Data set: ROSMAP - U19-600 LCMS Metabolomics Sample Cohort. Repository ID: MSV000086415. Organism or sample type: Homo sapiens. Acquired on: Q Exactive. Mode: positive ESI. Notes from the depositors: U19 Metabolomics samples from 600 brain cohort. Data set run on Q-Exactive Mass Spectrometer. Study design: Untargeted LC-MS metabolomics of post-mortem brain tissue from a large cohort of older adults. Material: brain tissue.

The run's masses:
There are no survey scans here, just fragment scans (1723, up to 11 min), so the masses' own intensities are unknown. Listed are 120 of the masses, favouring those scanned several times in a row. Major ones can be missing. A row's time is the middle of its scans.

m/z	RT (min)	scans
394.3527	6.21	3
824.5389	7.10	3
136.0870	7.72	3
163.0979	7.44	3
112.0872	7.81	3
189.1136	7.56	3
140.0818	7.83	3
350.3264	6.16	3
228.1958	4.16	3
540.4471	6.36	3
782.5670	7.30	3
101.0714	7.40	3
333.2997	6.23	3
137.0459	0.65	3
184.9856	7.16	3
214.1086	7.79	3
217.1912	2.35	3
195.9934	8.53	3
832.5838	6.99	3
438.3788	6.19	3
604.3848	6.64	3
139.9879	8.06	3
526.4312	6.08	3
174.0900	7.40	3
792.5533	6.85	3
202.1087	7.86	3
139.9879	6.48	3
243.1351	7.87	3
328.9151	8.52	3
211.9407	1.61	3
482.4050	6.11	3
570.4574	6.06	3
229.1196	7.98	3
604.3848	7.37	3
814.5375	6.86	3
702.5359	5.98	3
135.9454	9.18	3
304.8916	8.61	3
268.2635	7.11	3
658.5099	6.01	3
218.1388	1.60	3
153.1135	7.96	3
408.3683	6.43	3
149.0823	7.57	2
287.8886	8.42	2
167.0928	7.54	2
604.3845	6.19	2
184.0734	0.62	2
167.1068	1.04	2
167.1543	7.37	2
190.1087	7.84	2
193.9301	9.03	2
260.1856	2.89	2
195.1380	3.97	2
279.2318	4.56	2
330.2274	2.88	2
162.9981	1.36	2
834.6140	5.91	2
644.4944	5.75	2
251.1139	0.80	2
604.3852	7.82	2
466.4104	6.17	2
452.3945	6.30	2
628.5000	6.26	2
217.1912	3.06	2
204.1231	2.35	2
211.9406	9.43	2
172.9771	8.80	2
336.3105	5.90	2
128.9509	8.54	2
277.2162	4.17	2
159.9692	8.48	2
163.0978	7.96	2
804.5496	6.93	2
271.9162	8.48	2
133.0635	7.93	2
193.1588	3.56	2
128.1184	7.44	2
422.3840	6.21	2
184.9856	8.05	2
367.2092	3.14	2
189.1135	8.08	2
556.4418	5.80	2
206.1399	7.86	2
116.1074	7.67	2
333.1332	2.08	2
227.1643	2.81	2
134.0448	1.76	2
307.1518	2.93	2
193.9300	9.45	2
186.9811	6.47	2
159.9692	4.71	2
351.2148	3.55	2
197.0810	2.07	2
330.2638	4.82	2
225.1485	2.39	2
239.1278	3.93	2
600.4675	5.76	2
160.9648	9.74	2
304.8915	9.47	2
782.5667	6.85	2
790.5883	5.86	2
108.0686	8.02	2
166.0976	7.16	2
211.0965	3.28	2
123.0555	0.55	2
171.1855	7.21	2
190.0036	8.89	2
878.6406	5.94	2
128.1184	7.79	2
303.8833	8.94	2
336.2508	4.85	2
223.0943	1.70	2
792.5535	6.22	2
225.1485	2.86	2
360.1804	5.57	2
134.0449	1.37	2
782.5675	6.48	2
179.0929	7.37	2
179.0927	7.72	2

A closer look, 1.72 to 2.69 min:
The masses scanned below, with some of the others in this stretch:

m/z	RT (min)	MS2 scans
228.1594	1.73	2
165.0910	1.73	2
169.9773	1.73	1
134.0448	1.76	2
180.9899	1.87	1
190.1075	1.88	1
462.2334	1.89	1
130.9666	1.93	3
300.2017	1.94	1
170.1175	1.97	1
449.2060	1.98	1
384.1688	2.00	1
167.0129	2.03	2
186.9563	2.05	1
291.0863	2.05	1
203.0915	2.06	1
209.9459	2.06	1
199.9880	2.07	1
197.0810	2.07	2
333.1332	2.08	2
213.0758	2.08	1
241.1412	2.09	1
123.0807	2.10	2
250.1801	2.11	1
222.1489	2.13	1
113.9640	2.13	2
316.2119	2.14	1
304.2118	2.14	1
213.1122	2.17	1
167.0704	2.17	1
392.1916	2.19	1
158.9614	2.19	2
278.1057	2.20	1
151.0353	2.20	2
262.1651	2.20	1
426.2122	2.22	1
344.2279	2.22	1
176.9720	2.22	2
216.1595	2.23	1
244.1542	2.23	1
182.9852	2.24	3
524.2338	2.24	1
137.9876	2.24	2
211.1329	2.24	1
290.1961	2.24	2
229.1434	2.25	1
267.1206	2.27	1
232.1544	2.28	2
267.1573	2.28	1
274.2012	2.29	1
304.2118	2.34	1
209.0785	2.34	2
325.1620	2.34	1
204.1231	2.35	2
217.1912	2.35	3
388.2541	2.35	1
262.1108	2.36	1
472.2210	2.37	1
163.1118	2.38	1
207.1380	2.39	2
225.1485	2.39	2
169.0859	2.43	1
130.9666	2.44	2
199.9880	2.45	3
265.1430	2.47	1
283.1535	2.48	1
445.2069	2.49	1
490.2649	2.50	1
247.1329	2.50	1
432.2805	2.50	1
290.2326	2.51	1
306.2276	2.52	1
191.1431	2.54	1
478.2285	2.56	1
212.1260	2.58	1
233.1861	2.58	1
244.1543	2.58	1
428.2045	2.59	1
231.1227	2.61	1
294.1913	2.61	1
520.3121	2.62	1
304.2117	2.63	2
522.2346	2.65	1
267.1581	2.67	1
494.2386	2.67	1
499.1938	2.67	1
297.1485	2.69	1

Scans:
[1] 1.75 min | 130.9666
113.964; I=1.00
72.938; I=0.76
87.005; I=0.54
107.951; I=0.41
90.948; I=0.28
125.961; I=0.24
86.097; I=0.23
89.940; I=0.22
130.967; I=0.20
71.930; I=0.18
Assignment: Likely iron adduct ion: FeC2H5NO2+. Confidence 0.97.

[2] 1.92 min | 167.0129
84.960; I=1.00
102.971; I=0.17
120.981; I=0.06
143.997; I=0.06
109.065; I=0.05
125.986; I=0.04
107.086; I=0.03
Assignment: Likely inorganic or metal-containing ion. Confidence 0.80.

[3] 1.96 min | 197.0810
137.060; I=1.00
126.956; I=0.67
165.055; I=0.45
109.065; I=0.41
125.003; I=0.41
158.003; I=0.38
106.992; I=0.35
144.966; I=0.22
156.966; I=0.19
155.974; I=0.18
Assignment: Ion formula C10H13O4+; adduct and structure open. Much of the strong signal is not assigned to this ion.

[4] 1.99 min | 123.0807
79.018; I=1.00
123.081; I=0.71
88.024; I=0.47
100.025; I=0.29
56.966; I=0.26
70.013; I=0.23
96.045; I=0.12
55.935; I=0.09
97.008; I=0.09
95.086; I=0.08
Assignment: Ion C8H11O+, likely [M+H]+ of C8H10O; structure open.

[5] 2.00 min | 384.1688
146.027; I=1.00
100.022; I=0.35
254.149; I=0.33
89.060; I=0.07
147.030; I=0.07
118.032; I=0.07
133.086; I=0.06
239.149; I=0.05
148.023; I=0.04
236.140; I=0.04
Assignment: Ion C15H30NO8S+, likely [M+H]+ of C15H29NO8S; structure open. Confidence 0.90. Likely class: Carboxylic acids and derivatives.
Peaks: 239.149 = C10H23O6+; 146.027 = C5H8NO2S+; 133.086 = C6H13O3+; 118.032 = C4H8NOS+; 100.022 = C4H6NS+; 89.060 = C4H9O2+
Candidates for C15H29NO8S [M+H]+, with the chance of each: O=C(O)C1CSC(COCCOCCOCCOCCOCCO)N1 (in silico), p=0.21; something else, p=0.79

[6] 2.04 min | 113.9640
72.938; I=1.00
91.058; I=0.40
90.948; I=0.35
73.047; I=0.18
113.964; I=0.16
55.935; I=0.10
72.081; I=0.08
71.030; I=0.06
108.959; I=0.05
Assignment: Likely iron adduct ion: FeC2H4NO+. Confidence 0.97.

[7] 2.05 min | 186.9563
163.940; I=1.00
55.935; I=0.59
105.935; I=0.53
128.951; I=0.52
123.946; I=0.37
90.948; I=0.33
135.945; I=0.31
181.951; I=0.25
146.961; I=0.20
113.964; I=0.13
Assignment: Likely inorganic or metal-containing ion. Confidence 0.80.

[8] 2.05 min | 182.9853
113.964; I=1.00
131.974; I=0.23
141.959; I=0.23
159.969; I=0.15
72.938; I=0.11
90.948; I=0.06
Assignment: Likely inorganic or metal-containing ion. Confidence 0.80.

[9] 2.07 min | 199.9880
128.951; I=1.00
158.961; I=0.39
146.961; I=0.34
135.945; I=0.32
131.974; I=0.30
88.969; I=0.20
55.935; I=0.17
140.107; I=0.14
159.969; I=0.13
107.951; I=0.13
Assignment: Likely inorganic or metal-containing ion. Confidence 0.80.

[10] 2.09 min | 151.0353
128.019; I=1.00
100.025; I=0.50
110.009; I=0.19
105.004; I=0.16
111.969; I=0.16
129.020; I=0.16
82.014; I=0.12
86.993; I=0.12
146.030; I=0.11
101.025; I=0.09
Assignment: Likely magnesium adduct ion: MgC5H7N2O2+. Confidence 0.79.

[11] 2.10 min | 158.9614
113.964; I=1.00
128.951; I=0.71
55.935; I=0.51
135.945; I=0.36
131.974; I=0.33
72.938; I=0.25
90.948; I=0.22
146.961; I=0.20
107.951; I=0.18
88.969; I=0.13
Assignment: Likely salt cluster ion. Confidence 0.80.

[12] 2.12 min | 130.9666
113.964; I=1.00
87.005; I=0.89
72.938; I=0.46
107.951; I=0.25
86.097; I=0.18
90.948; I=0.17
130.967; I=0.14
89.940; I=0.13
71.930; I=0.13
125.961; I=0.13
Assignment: Likely iron adduct ion: FeC2H5NO2+. Confidence 0.97.

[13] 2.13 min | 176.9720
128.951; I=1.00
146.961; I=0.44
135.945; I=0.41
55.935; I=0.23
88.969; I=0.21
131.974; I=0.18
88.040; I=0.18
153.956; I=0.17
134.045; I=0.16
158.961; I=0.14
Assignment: Likely inorganic or metal-containing ion. Confidence 0.80.

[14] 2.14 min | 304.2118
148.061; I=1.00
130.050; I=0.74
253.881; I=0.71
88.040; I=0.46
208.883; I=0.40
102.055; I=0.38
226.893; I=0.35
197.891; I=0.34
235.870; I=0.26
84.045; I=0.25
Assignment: Best ion formula, uncertain: C15H30NO5+. This scan alone may not settle the call. Confidence 0.76.
Peaks: 148.061 = C5H10NO4+; 130.050 = C5H8NO3+; 102.055 = C4H8NO2+; 88.040 = C3H6NO2+; 84.045 = C4H6NO+

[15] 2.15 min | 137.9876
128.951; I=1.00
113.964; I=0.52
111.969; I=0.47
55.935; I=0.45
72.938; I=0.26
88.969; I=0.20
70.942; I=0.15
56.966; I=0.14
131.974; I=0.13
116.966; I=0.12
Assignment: Likely inorganic or metal-containing ion. Confidence 0.80.

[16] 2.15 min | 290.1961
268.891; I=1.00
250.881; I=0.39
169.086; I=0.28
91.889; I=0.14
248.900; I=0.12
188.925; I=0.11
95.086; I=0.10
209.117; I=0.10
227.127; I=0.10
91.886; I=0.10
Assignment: Ion formula C14H28NO5+; adduct and structure open. This scan alone may not settle the call. Much of the strong signal is not assigned to this ion.

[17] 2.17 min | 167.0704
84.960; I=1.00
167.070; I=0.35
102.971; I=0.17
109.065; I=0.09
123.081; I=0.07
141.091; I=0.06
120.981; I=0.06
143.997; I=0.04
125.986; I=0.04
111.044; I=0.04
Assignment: Ion formula C9H11O3+; adduct and structure open. May be an in-source fragment. Much of the strong signal is not assigned to this ion.

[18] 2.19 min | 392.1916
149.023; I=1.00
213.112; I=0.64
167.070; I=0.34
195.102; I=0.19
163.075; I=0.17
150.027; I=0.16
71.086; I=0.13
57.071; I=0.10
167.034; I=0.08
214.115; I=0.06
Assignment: Tentatively Dihydrosyringin, COc1cc(CCCO)cc(OC)c1OC1OC(CO)C(O)C(O)C1O or a related isomer (C17H26O9, [M+NH4]+). Confidence 0.52.
Peaks: 213.112 = C11H17O4+; 195.102 = C11H15O3+; 167.070 = C9H11O3+; 167.034 = C8H7O4+; 163.075 = C10H11O2+; 149.023 = C8H5O3+; 71.086 = C5H11+; 57.071 = C4H9+
Candidates for C17H26O9 [M+NH4]+, with the chance of each: Dihydrosyringin, COc1cc(CCCO)cc(OC)c1OC1OC(CO)C(O)C(O)C1O, p=0.34; something else, p=0.66

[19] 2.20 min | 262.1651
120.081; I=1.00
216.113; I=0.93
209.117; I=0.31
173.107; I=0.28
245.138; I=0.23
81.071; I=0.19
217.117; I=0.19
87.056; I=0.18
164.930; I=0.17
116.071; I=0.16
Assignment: Ion formula C12H24NO5+; adduct and structure open. This scan alone may not settle the call. Confidence 0.92.
Peaks: 245.138 = C12H21O5+ (loss of NH3); 209.117 = C12H17O3+ (loss of 2 H2O + NH3); 81.071 = C6H9+

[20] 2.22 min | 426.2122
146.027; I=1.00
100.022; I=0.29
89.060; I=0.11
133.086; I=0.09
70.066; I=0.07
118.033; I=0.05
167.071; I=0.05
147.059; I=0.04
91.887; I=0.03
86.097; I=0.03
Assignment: Best ion formula, uncertain: C21H32NO8+. This scan alone may not settle the call. Much of the strong signal is not assigned to this ion.

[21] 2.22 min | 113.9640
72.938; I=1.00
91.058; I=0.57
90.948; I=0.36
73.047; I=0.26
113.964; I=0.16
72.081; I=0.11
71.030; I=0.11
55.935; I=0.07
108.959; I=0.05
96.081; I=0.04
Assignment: Likely iron adduct ion: FeC2H4NO+. Confidence 0.97.

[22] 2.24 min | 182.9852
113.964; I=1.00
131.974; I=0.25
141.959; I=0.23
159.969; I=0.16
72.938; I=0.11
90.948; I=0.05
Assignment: Likely inorganic or metal-containing ion. Confidence 0.80.

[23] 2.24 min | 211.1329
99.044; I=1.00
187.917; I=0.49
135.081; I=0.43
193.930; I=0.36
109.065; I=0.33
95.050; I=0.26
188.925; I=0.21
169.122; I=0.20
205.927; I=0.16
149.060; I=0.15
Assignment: Ion C12H19O3+, likely [M+H]+ of C12H18O3; structure open. Confidence 0.80.
Peaks: 169.122 = C10H17O2+ (loss of C2H2O); 149.060 = C9H9O2+; 135.081 = C9H11O+ (loss of C3H8O2); 109.065 = C7H9O+; 99.044 = C5H7O2+; 95.050 = C6H7O+

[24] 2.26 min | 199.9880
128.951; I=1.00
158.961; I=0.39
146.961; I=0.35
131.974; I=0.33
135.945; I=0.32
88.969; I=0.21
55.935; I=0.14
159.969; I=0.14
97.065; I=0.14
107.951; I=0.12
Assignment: Likely inorganic or metal-containing ion. Confidence 0.80.

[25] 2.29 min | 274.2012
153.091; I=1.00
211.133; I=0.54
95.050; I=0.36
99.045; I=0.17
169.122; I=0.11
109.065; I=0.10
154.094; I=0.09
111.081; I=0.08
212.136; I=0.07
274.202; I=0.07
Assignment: Best ion formula, uncertain: C14H28NO4+. Confidence 0.72.
Peaks: 274.202 = precursor; 211.133 = C12H19O3+; 169.122 = C10H17O2+; 111.081 = C7H11O+; 109.065 = C7H9O+; 99.045 = C5H7O2+; 95.050 = C6H7O+

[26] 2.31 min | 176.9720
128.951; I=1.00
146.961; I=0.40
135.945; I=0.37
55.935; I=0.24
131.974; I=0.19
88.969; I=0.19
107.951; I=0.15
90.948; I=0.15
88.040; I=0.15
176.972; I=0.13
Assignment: Likely inorganic or metal-containing ion. Confidence 0.80.

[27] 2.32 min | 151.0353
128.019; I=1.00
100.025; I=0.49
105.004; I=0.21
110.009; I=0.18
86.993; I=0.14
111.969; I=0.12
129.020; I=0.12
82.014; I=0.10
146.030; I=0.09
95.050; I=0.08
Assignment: Likely magnesium adduct ion: MgC5H7N2O2+. Confidence 0.79.

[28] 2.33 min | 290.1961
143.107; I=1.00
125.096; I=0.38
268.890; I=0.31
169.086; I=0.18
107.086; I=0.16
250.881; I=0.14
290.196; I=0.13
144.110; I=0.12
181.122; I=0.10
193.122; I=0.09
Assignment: Ion C14H28NO5+, likely [M+NH4]+ of C14H24O5; structure open. Confidence 0.76.
Peaks: 290.196 = precursor; 193.122 = C12H17O2+; 181.122 = C11H17O2+; 143.107 = C8H15O2+; 125.096 = C8H13O+; 107.086 = C8H11+

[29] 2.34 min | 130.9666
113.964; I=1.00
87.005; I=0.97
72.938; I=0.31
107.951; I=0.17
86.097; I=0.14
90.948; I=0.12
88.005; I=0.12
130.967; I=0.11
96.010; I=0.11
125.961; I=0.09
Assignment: Likely iron adduct ion: FeC2H5NO2+. Confidence 0.97.

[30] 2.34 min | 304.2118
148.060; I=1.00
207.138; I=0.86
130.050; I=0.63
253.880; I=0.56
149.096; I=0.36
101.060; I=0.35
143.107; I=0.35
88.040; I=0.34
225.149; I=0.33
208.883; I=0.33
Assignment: Best ion formula, uncertain: C15H30NO5+. This scan alone may not settle the call. Confidence 0.80.
Peaks: 225.149 = C13H21O3+; 207.138 = C13H19O2+; 149.096 = C10H13O+; 143.107 = C8H15O2+; 101.060 = C5H9O2+

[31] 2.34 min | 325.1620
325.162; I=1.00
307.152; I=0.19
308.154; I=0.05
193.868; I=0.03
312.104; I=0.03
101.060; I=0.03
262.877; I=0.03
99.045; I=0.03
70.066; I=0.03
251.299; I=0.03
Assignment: Losses from the precursor: H2O to 307.152. Low-mass fragments fit 101.060 C5H9O2+, 99.045 C5H7O2+.

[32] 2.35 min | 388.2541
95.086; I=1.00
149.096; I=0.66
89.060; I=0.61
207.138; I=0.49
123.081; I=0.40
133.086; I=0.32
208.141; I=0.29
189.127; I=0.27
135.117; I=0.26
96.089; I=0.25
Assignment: Likely Octaethylene glycol, OCCOCCOCCOCCOCCOCCOCCOCCO (C16H34O9, [M+NH4]+). This scan alone may not settle the call. Confidence 0.74.
Peaks: 207.138 = C13H19O2+; 189.127 = C13H17O+; 149.096 = C10H13O+; 135.117 = C10H15+; 133.086 = C6H13O3+ (*CCOCCOCCO); 123.081 = C8H11O+; 95.086 = C7H11+; 89.060 = C4H9O2+ (*CCOCCO)
Candidates for C16H34O9 [M+NH4]+, with the chance of each: Octaethylene glycol, OCCOCCOCCOCCOCCOCCOCCOCCO, p=0.74; something else, p=0.26

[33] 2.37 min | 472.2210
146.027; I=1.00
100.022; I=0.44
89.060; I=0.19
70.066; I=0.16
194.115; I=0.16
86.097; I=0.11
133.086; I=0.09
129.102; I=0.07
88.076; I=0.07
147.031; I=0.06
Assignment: Low-mass fragments fit 133.086 C6H13O3+, 129.102 C6H13N2O+, 89.060 C4H9O2+, 88.076 C4H10NO+, 86.097 C5H12N+. Formula candidates: C19H38NO10S+, score 0.23.

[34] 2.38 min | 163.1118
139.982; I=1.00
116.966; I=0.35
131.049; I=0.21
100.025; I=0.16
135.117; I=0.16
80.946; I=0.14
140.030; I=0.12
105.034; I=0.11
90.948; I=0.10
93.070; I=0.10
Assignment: Ion formula C11H15O+; adduct and structure open. Much of the strong signal is not assigned to this ion.

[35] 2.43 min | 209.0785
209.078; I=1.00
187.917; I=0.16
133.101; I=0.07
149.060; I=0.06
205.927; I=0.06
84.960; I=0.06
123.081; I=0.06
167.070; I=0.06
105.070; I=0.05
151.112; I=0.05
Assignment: Low-mass fragments fit 123.081 C8H11O+.

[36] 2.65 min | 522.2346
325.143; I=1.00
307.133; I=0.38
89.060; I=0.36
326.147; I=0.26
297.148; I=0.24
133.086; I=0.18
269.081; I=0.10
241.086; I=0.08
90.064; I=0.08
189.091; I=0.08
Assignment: Ion C26H36NO10+, likely [M+NH4]+ of C26H32O10; structure open. Confidence 0.95.
Peaks: 325.143 = C20H21O4+; 297.148 = C19H21O3+; 269.081 = C16H13O4+; 241.086 = C15H13O3+; 189.091 = C12H13O2+; 133.086 = C6H13O3+; 89.060 = C4H9O2+

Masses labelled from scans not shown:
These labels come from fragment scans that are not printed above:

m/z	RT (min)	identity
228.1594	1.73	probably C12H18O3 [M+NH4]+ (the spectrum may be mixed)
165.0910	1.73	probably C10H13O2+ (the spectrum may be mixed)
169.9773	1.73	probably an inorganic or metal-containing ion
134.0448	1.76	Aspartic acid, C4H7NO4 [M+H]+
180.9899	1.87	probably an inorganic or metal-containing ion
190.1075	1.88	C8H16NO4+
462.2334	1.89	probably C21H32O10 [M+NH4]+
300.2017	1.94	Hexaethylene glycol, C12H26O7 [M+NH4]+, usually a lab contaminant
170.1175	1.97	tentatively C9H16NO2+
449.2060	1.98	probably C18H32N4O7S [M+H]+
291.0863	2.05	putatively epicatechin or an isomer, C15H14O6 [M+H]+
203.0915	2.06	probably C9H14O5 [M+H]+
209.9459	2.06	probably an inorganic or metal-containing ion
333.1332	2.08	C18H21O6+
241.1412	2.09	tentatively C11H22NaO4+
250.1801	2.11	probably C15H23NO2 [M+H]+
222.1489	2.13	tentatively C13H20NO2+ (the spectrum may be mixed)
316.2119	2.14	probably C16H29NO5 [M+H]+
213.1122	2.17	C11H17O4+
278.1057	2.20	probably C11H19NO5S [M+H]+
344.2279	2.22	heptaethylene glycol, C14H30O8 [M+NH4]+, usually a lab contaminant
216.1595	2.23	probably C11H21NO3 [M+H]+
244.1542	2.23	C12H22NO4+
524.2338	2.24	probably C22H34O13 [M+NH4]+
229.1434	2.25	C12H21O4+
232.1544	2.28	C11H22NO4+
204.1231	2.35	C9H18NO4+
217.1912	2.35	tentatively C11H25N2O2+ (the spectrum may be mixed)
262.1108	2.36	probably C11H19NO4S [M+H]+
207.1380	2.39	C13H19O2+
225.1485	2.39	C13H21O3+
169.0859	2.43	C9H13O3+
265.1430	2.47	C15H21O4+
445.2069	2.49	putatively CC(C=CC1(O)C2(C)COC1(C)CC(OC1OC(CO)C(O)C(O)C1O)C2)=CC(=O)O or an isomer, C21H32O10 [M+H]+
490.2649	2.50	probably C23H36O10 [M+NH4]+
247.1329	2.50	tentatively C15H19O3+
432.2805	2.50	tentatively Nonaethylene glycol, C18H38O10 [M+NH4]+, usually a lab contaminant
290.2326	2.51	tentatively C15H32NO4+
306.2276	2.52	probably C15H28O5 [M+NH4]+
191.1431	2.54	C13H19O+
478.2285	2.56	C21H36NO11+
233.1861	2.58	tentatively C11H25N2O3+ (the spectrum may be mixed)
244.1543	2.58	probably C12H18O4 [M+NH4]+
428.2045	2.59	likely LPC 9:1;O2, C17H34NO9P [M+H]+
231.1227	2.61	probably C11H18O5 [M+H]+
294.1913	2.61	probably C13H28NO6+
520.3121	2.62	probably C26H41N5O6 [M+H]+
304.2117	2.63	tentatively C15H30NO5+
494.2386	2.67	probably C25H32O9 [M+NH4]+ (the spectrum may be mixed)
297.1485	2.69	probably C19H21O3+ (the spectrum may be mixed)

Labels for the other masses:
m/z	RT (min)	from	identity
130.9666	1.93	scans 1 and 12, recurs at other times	probably an iron adduct ion (perhaps background, or a peak's tail)
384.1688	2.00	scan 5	probably C15H29NO8S [M+H]+
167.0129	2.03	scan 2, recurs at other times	probably an inorganic or metal-containing ion (perhaps background, or a peak's tail)
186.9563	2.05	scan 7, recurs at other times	probably an inorganic or metal-containing ion (perhaps background, or a peak's tail)
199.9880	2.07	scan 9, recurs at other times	probably an inorganic or metal-containing ion (perhaps background, or a peak's tail)
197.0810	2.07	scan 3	probably C10H13O4+ (the spectrum may be mixed)
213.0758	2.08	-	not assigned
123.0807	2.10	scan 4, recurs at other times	probably C8H10O [M+H]+ (perhaps background, or a peak's tail)
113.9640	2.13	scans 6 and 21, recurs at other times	probably an iron adduct ion (perhaps background, or a peak's tail)
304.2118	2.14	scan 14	tentatively C15H30NO5+
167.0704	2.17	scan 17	probably C9H11O3+ (the spectrum may be mixed)
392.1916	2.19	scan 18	tentatively Dihydrosyringin or an isomer, C17H26O9 [M+NH4]+
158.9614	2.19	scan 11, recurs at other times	probably a salt cluster ion (perhaps background, or a peak's tail)
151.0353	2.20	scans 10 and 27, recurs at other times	probably a magnesium adduct ion (perhaps background, or a peak's tail)
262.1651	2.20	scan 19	probably C12H24NO5+
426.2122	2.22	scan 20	tentatively C21H32NO8+ (the spectrum may be mixed)
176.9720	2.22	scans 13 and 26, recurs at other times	probably an inorganic or metal-containing ion (perhaps background, or a peak's tail)
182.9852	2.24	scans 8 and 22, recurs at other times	probably an inorganic or metal-containing ion (perhaps background, or a peak's tail)
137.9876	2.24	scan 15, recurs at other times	probably an inorganic or metal-containing ion (perhaps background, or a peak's tail)
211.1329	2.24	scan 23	probably C12H18O3 [M+H]+
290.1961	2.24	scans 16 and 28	probably C14H24O5 [M+NH4]+
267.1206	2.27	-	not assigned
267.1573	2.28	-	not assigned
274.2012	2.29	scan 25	tentatively C14H28NO4+
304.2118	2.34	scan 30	tentatively C15H30NO5+
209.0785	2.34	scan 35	not assigned
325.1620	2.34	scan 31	not assigned
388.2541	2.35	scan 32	likely Octaethylene glycol, C16H34O9 [M+NH4]+, usually a lab contaminant
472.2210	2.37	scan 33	not assigned
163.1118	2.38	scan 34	probably C11H15O+ (the spectrum may be mixed)
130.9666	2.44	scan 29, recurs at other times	probably an iron adduct ion (perhaps background, or a peak's tail)
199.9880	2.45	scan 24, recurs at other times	probably an inorganic or metal-containing ion (perhaps background, or a peak's tail)
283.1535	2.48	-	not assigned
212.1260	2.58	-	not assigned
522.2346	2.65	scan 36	probably C26H32O10 [M+NH4]+
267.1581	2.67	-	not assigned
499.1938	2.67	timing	probably [M+Na]+ of the molecule that gives 494.2386 (C25H32O9)

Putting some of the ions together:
- At 2.67 min, 2 masses probably come from one molecule, C25H32O9: 494.2386 [M+NH4]+ and 499.1938 [M+Na]+.